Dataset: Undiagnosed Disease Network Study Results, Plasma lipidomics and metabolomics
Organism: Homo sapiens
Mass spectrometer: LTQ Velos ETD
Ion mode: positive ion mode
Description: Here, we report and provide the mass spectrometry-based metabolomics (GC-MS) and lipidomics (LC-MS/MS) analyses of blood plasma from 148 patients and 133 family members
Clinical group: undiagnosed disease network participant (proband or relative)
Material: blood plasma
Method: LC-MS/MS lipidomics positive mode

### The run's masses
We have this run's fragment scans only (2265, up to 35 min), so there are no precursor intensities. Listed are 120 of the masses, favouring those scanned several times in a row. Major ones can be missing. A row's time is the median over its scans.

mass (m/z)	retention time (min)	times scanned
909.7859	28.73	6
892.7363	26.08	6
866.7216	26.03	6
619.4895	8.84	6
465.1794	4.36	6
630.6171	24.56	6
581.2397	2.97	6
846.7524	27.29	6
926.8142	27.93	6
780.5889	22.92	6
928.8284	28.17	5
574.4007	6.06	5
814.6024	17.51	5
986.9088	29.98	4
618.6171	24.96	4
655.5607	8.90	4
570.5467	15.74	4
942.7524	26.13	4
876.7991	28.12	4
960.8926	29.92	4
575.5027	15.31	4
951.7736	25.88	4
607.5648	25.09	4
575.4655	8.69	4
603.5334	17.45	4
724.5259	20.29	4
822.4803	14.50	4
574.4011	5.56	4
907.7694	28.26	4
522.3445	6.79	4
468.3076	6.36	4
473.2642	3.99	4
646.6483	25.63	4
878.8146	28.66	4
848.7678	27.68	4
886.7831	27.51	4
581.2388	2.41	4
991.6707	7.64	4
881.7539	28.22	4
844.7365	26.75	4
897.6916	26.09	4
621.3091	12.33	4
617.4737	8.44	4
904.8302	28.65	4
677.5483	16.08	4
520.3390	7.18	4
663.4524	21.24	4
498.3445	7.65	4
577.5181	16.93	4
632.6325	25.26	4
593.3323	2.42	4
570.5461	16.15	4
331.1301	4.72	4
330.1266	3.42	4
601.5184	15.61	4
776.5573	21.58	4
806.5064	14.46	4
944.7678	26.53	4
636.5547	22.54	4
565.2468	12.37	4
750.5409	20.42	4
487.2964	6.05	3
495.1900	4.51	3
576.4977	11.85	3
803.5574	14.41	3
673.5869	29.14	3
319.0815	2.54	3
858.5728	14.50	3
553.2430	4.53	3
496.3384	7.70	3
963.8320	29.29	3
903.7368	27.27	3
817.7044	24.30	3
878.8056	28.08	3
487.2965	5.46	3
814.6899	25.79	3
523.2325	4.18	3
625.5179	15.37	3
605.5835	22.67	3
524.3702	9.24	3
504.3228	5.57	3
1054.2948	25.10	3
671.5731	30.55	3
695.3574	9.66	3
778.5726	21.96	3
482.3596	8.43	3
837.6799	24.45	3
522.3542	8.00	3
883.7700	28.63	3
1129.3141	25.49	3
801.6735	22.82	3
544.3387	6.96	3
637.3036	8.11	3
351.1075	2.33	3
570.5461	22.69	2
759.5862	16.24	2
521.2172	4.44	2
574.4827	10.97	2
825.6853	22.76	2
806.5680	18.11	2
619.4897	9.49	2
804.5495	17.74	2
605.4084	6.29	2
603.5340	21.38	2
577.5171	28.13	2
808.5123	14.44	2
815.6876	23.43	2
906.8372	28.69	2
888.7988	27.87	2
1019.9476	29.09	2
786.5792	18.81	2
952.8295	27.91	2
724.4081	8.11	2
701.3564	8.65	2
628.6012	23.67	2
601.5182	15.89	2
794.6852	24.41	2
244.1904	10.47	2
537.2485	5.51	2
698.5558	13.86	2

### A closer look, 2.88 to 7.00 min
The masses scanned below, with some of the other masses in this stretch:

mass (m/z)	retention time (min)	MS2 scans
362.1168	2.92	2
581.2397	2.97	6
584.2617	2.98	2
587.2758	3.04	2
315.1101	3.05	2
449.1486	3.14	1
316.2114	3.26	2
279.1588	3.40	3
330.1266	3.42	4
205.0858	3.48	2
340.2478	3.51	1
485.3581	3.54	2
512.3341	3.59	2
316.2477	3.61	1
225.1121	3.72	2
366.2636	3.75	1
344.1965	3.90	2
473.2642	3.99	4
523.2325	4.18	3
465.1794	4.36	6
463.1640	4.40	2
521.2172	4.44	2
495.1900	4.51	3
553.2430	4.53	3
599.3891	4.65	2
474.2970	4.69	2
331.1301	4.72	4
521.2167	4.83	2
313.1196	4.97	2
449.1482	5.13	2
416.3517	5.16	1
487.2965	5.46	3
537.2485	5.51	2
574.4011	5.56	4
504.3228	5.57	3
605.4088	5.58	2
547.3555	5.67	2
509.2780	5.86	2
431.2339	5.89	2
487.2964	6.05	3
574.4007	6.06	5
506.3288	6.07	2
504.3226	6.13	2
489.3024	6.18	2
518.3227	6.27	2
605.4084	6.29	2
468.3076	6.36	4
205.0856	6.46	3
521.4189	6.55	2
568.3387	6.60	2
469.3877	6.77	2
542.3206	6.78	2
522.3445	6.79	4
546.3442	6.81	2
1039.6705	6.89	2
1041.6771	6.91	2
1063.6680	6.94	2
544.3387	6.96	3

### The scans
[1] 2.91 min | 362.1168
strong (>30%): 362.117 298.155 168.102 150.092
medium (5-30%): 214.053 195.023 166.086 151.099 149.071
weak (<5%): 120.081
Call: Level 3: C17H19N3O4S | [M+H]+ | Omeprazole sulfone or isomer | c1nc(CS(=O)(=O)c2nc3cc(OC)ccc3[nH]2)c(C)c(OC)c1C. Compound class: Organoheterocyclic compounds > Benzimidazoles.
Peak assignments:
  m/z 120.081 C8H10N+
  m/z 149.071 C8H9N2O+
  m/z 150.092 C9H12NO+
  m/z 151.099 C9H13NO+•
  m/z 166.086 C9H12NO2+ loss of C8H8N2O2S
  m/z 168.102 C9H14NO2+ loss of C8H6N2O2S
  m/z 214.053 C9H12NO3S+ loss of C8H8N2O
  m/z 298.155 C17H20N3O2+ loss of O2S
  m/z 362.117 C17H20N3O4S+ precursor

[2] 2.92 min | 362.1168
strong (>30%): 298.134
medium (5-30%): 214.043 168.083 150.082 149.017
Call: Composition C17H20N3O4S+; not identified further. A better scan would help confirm this.

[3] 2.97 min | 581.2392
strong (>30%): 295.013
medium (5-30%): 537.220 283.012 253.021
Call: Tentative composition C33H33N4O6+. A better scan would help confirm this.
Peak assignments:
  m/z 253.021 C8H5N4O6+

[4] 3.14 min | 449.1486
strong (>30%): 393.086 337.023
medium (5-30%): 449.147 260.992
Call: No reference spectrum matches. Ranked ion formulas (unconfirmed): C19H31O8P2+ 0.12. Mass differences fit C4H8 to 393.086.

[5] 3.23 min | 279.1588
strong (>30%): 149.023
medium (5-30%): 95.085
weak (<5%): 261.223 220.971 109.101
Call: [M+H]+ of C16H22O4; a weak lead is Dibutyl phthalate, CCCCOC(=O)c1ccccc1C(=O)OCCCC or something close to it. Likely class: Benzene and substituted derivatives.
Peak assignments:
  m/z 95.085 C7H11+ loss of C9H12O4
  m/z 109.101 C8H13+ loss of C8H10O4
  m/z 149.023 C8H5O3+ loss of C8H18O

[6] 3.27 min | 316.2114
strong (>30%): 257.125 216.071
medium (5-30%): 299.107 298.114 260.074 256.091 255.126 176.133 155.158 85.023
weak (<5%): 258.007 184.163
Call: Tentative composition C16H30NO5+.

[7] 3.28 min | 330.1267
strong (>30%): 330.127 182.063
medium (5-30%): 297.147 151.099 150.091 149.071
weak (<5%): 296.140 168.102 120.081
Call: Putatively Ufiprazole (C17H19N3O2S, [M+H]+): COc1ccc2nc(SCc3ncc(C)c(OC)c3C)[nH]c2c1. Belongs to Organoheterocyclic compounds > Benzimidazoles.
Peak assignments:
  m/z 149.071 C8H9N2O+ loss of C9H11NOS
  m/z 150.091 C9H12NO+ loss of C8H8N2OS
  m/z 151.099 C9H13NO+•
  m/z 168.102 C9H14NO2+ loss of C8H6N2S
  m/z 182.063 C9H12NOS+ loss of C8H8N2O
  m/z 297.147 C17H19N3O2+•
  m/z 330.127 C17H20N3O2S+ precursor

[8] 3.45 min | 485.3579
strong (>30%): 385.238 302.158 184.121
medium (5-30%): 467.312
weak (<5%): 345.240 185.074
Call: C26H49N2O6+; most likely C26H48N2O6 as [M+H]+. No structure assigned. A better scan would help confirm this.
Chance of each structure for C26H48N2O6 [M+H]+:
  CC1(C)CC(OC(=O)CCC(=O)OC2CC(C)(C)N(CCO)C(C)(C)C2)CC(C)(C)N1CCO (44%)
  CCON1C(C)(C)CC(OC(=O)CCC(=O)OC2CC(C)(C)N(OCC)C(C)(C)C2)CC1(C)C (5%)
  none of these (51%)

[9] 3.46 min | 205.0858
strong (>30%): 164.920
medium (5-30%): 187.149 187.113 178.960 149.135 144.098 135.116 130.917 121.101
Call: Tentative composition C12H13O3+. A better scan would help confirm this.

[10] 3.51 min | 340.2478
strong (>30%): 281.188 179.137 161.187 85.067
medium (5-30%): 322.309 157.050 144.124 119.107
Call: Tentative composition C19H34NO4+. A better scan would help confirm this. Some main peaks are unassigned, so the spectrum may be mixed.

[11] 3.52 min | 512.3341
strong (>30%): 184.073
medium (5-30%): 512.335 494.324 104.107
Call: Tentatively the lipid LPC 16:0;O (C24H50NO8P, [M+H]+).
Peak assignments:
  m/z 104.107 C5H14NO+
  m/z 184.073 C5H15NO4P+
  m/z 494.324 C24H49NO7P+ loss of H2O
  m/z 512.335 C24H51NO8P+ precursor

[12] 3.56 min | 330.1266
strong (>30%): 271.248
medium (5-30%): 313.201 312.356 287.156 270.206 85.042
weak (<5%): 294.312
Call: Composition C17H20N3O2S+; not identified further. A better scan would help confirm this. Some main peaks are unassigned, so the spectrum may be mixed.

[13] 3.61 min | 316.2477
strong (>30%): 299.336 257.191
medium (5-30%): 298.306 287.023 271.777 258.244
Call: Tentative composition C17H34NO4+. Some main peaks are unassigned, so the spectrum may be mixed.

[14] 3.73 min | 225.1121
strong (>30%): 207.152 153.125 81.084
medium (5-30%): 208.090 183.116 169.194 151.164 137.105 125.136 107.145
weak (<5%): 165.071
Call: Tentative composition C12H17O4+. A better scan would help confirm this. Some main peaks are unassigned, so the spectrum may be mixed.

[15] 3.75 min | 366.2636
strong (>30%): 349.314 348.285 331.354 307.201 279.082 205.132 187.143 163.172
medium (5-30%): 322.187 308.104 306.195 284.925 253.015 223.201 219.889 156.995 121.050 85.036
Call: Tentative composition C21H36NO4+. A better scan would help confirm this. Some main peaks are unassigned, so the spectrum may be mixed.

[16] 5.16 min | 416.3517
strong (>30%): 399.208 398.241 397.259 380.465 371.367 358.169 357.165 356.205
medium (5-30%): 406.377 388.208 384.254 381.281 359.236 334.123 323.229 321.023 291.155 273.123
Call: Tentative composition C27H46NO2+.

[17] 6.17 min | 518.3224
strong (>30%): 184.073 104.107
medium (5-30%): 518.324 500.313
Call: Fragments are those of a lysophosphatidylcholine. Mass fits LPC 18:3, C26H48NO7P, as [M+H]+.
Peak assignments:
  m/z 104.107 C5H14NO+
  m/z 184.073 C5H15NO4P+
  m/z 500.313 C26H47NO6P+ loss of H2O
  m/z 518.324 C26H49NO7P+ precursor

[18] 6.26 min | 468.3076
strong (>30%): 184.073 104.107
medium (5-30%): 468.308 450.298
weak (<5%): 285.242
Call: [M+H]+ of LPC 14:0, C22H46NO7P (rule-based lipid annotation). The spectrum gives chain length, not branching or attachment site.
Peak assignments:
  m/z 104.107 C5H14NO+
  m/z 184.073 C5H15NO4P+
  m/z 285.242 C17H33O3+ loss of C5H14NO4P
  m/z 450.298 C22H45NO6P+ loss of H2O
  m/z 468.308 C22H47NO7P+ precursor

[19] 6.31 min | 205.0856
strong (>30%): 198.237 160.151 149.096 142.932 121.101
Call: Composition C12H13O3+; not identified further.
Chance of each structure for C12H12O3 [M+H]+:
  3-but-3-en-1-ynyl-4,4-dimethoxycyclohexa-2,5-dien-1-one, C=CC#CC1=CC(=O)C=CC1(OC)OC (33%)
  benzyl 2-prop-2-ynoxyacetate, C#CCOCC(=O)OCc1ccccc1 (4%)
  none of these (63%)
Peak assignments:
  m/z 121.101 C9H13+ loss of C3O3
  m/z 149.096 C10H13O+ loss of C2O2

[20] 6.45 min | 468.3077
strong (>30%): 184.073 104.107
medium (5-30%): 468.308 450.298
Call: [M+H]+ of LPC 14:0, C22H46NO7P (rule-based lipid annotation).
Peak assignments:
  m/z 104.107 C5H14NO+
  m/z 184.073 C5H15NO4P+
  m/z 450.298 C22H45NO6P+ loss of H2O
  m/z 468.308 C22H47NO7P+ precursor

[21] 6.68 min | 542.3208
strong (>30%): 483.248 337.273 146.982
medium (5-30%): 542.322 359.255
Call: C26H50NNaO7P+; most likely C26H50NO7P as [M+Na]+. No structure assigned. Likely class: Glycerophospholipids.
Peak assignments:
  m/z 146.982 C2H5NaO4P+
  m/z 337.273 C21H37O3+
  m/z 359.255 C21H36NaO3+ loss of C5H14NO4P
  m/z 483.248 C23H41NaO7P+ loss of C3H9N
  m/z 542.322 C26H50NNaO7P+ precursor

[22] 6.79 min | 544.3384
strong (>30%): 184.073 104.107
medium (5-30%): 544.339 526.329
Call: Fragments are those of a lysophosphatidylcholine. Mass fits LPC 20:4, C28H50NO7P, as [M+H]+. Double-bond position and branching are not determined.
Peak assignments:
  m/z 104.107 C5H14NO+
  m/z 184.073 C5H15NO4P+
  m/z 526.329 C28H49NO6P+ loss of H2O
  m/z 544.339 C28H51NO7P+ precursor

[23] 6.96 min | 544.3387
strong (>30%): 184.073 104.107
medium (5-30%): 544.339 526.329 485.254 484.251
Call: Level 3: LPC 20:4 | C28H50NO7P | [M+H]+. The chain is known only by its carbons and double bonds.
Peak assignments:
  m/z 104.107 C5H14NO+
  m/z 184.073 C5H15NO4P+
  m/z 526.329 C28H49NO6P+ loss of H2O
  m/z 544.339 C28H51NO7P+ precursor

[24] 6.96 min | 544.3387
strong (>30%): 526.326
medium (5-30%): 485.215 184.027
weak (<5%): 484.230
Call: Composition C28H51NO7P+; not identified further. A better scan would help confirm this.

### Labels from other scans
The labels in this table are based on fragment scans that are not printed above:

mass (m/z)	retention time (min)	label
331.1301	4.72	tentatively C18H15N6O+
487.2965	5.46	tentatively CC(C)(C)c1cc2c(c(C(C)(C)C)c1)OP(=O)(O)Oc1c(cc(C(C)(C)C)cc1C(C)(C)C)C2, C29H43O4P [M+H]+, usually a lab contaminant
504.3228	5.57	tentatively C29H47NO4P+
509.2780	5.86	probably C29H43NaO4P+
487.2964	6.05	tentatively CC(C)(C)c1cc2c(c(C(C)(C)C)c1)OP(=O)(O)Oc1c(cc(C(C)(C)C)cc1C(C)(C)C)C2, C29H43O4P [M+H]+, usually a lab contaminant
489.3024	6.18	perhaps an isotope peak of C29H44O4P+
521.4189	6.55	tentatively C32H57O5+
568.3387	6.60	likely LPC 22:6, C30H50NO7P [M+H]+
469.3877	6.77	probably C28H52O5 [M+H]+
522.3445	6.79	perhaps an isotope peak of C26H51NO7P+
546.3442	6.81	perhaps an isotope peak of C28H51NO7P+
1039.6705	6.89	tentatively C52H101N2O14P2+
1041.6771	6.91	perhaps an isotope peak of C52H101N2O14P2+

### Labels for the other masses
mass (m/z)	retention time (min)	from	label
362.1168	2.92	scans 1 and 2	tentatively Omeprazole sulfone or an isomer, C17H19N3O4S [M+H]+
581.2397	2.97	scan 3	tentatively C33H33N4O6+
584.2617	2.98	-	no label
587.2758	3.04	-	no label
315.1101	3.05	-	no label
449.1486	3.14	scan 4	no label
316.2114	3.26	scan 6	tentatively C16H30NO5+
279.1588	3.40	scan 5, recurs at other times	tentatively Dibutyl phthalate or an isomer, C16H22O4 [M+H]+, usually a lab contaminant (perhaps background, or a peak's tail)
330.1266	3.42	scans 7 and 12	putatively Ufiprazole, C17H19N3O2S [M+H]+
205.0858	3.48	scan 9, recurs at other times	tentatively C12H13O3+ (perhaps background, or a peak's tail)
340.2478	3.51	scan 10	tentatively C19H34NO4+ (the spectrum may be mixed)
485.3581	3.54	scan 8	probably C26H48N2O6 [M+H]+
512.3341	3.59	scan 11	tentatively LPC 16:0;O, C24H50NO8P [M+H]+
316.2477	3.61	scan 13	tentatively C17H34NO4+ (the spectrum may be mixed)
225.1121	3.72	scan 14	tentatively C12H17O4+ (the spectrum may be mixed)
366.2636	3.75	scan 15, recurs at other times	tentatively C21H36NO4+ (the spectrum may be mixed) (perhaps background, or a peak's tail)
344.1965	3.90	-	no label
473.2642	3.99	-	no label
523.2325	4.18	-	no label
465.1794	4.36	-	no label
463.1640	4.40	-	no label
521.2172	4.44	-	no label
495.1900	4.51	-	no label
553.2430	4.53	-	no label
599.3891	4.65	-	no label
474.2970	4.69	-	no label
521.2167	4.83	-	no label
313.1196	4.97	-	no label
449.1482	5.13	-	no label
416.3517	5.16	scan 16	tentatively C27H46NO2+
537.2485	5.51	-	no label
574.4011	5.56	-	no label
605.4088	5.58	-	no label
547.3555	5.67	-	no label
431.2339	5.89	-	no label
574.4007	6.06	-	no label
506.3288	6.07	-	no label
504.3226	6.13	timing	probably [M+NH4]+ of the molecule that gives 487.2964 (C29H43O4P), usually a lab contaminant
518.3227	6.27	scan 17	LPC 18:3, C26H48NO7P [M+H]+
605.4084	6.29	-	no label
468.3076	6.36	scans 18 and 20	LPC 14:0, C22H46NO7P [M+H]+
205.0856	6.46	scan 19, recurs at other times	C12H13O3+ (perhaps background, or a peak's tail)
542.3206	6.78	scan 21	probably C26H50NO7P [M+Na]+
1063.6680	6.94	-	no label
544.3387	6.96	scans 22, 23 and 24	LPC 20:4, C28H50NO7P [M+H]+

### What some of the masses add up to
- At 6.05 min, 2 masses probably come from one molecule, tentatively CC(C)(C)c1cc2c(c(C(C)(C)C)c1)OP(=O)(O)Oc1c(cc(C(C)(C)C)cc1C(C)(C)C)C2 (C29H43O4P), usually a lab contaminant: 487.2964 [M+H]+ and 504.3226 [M+NH4]+.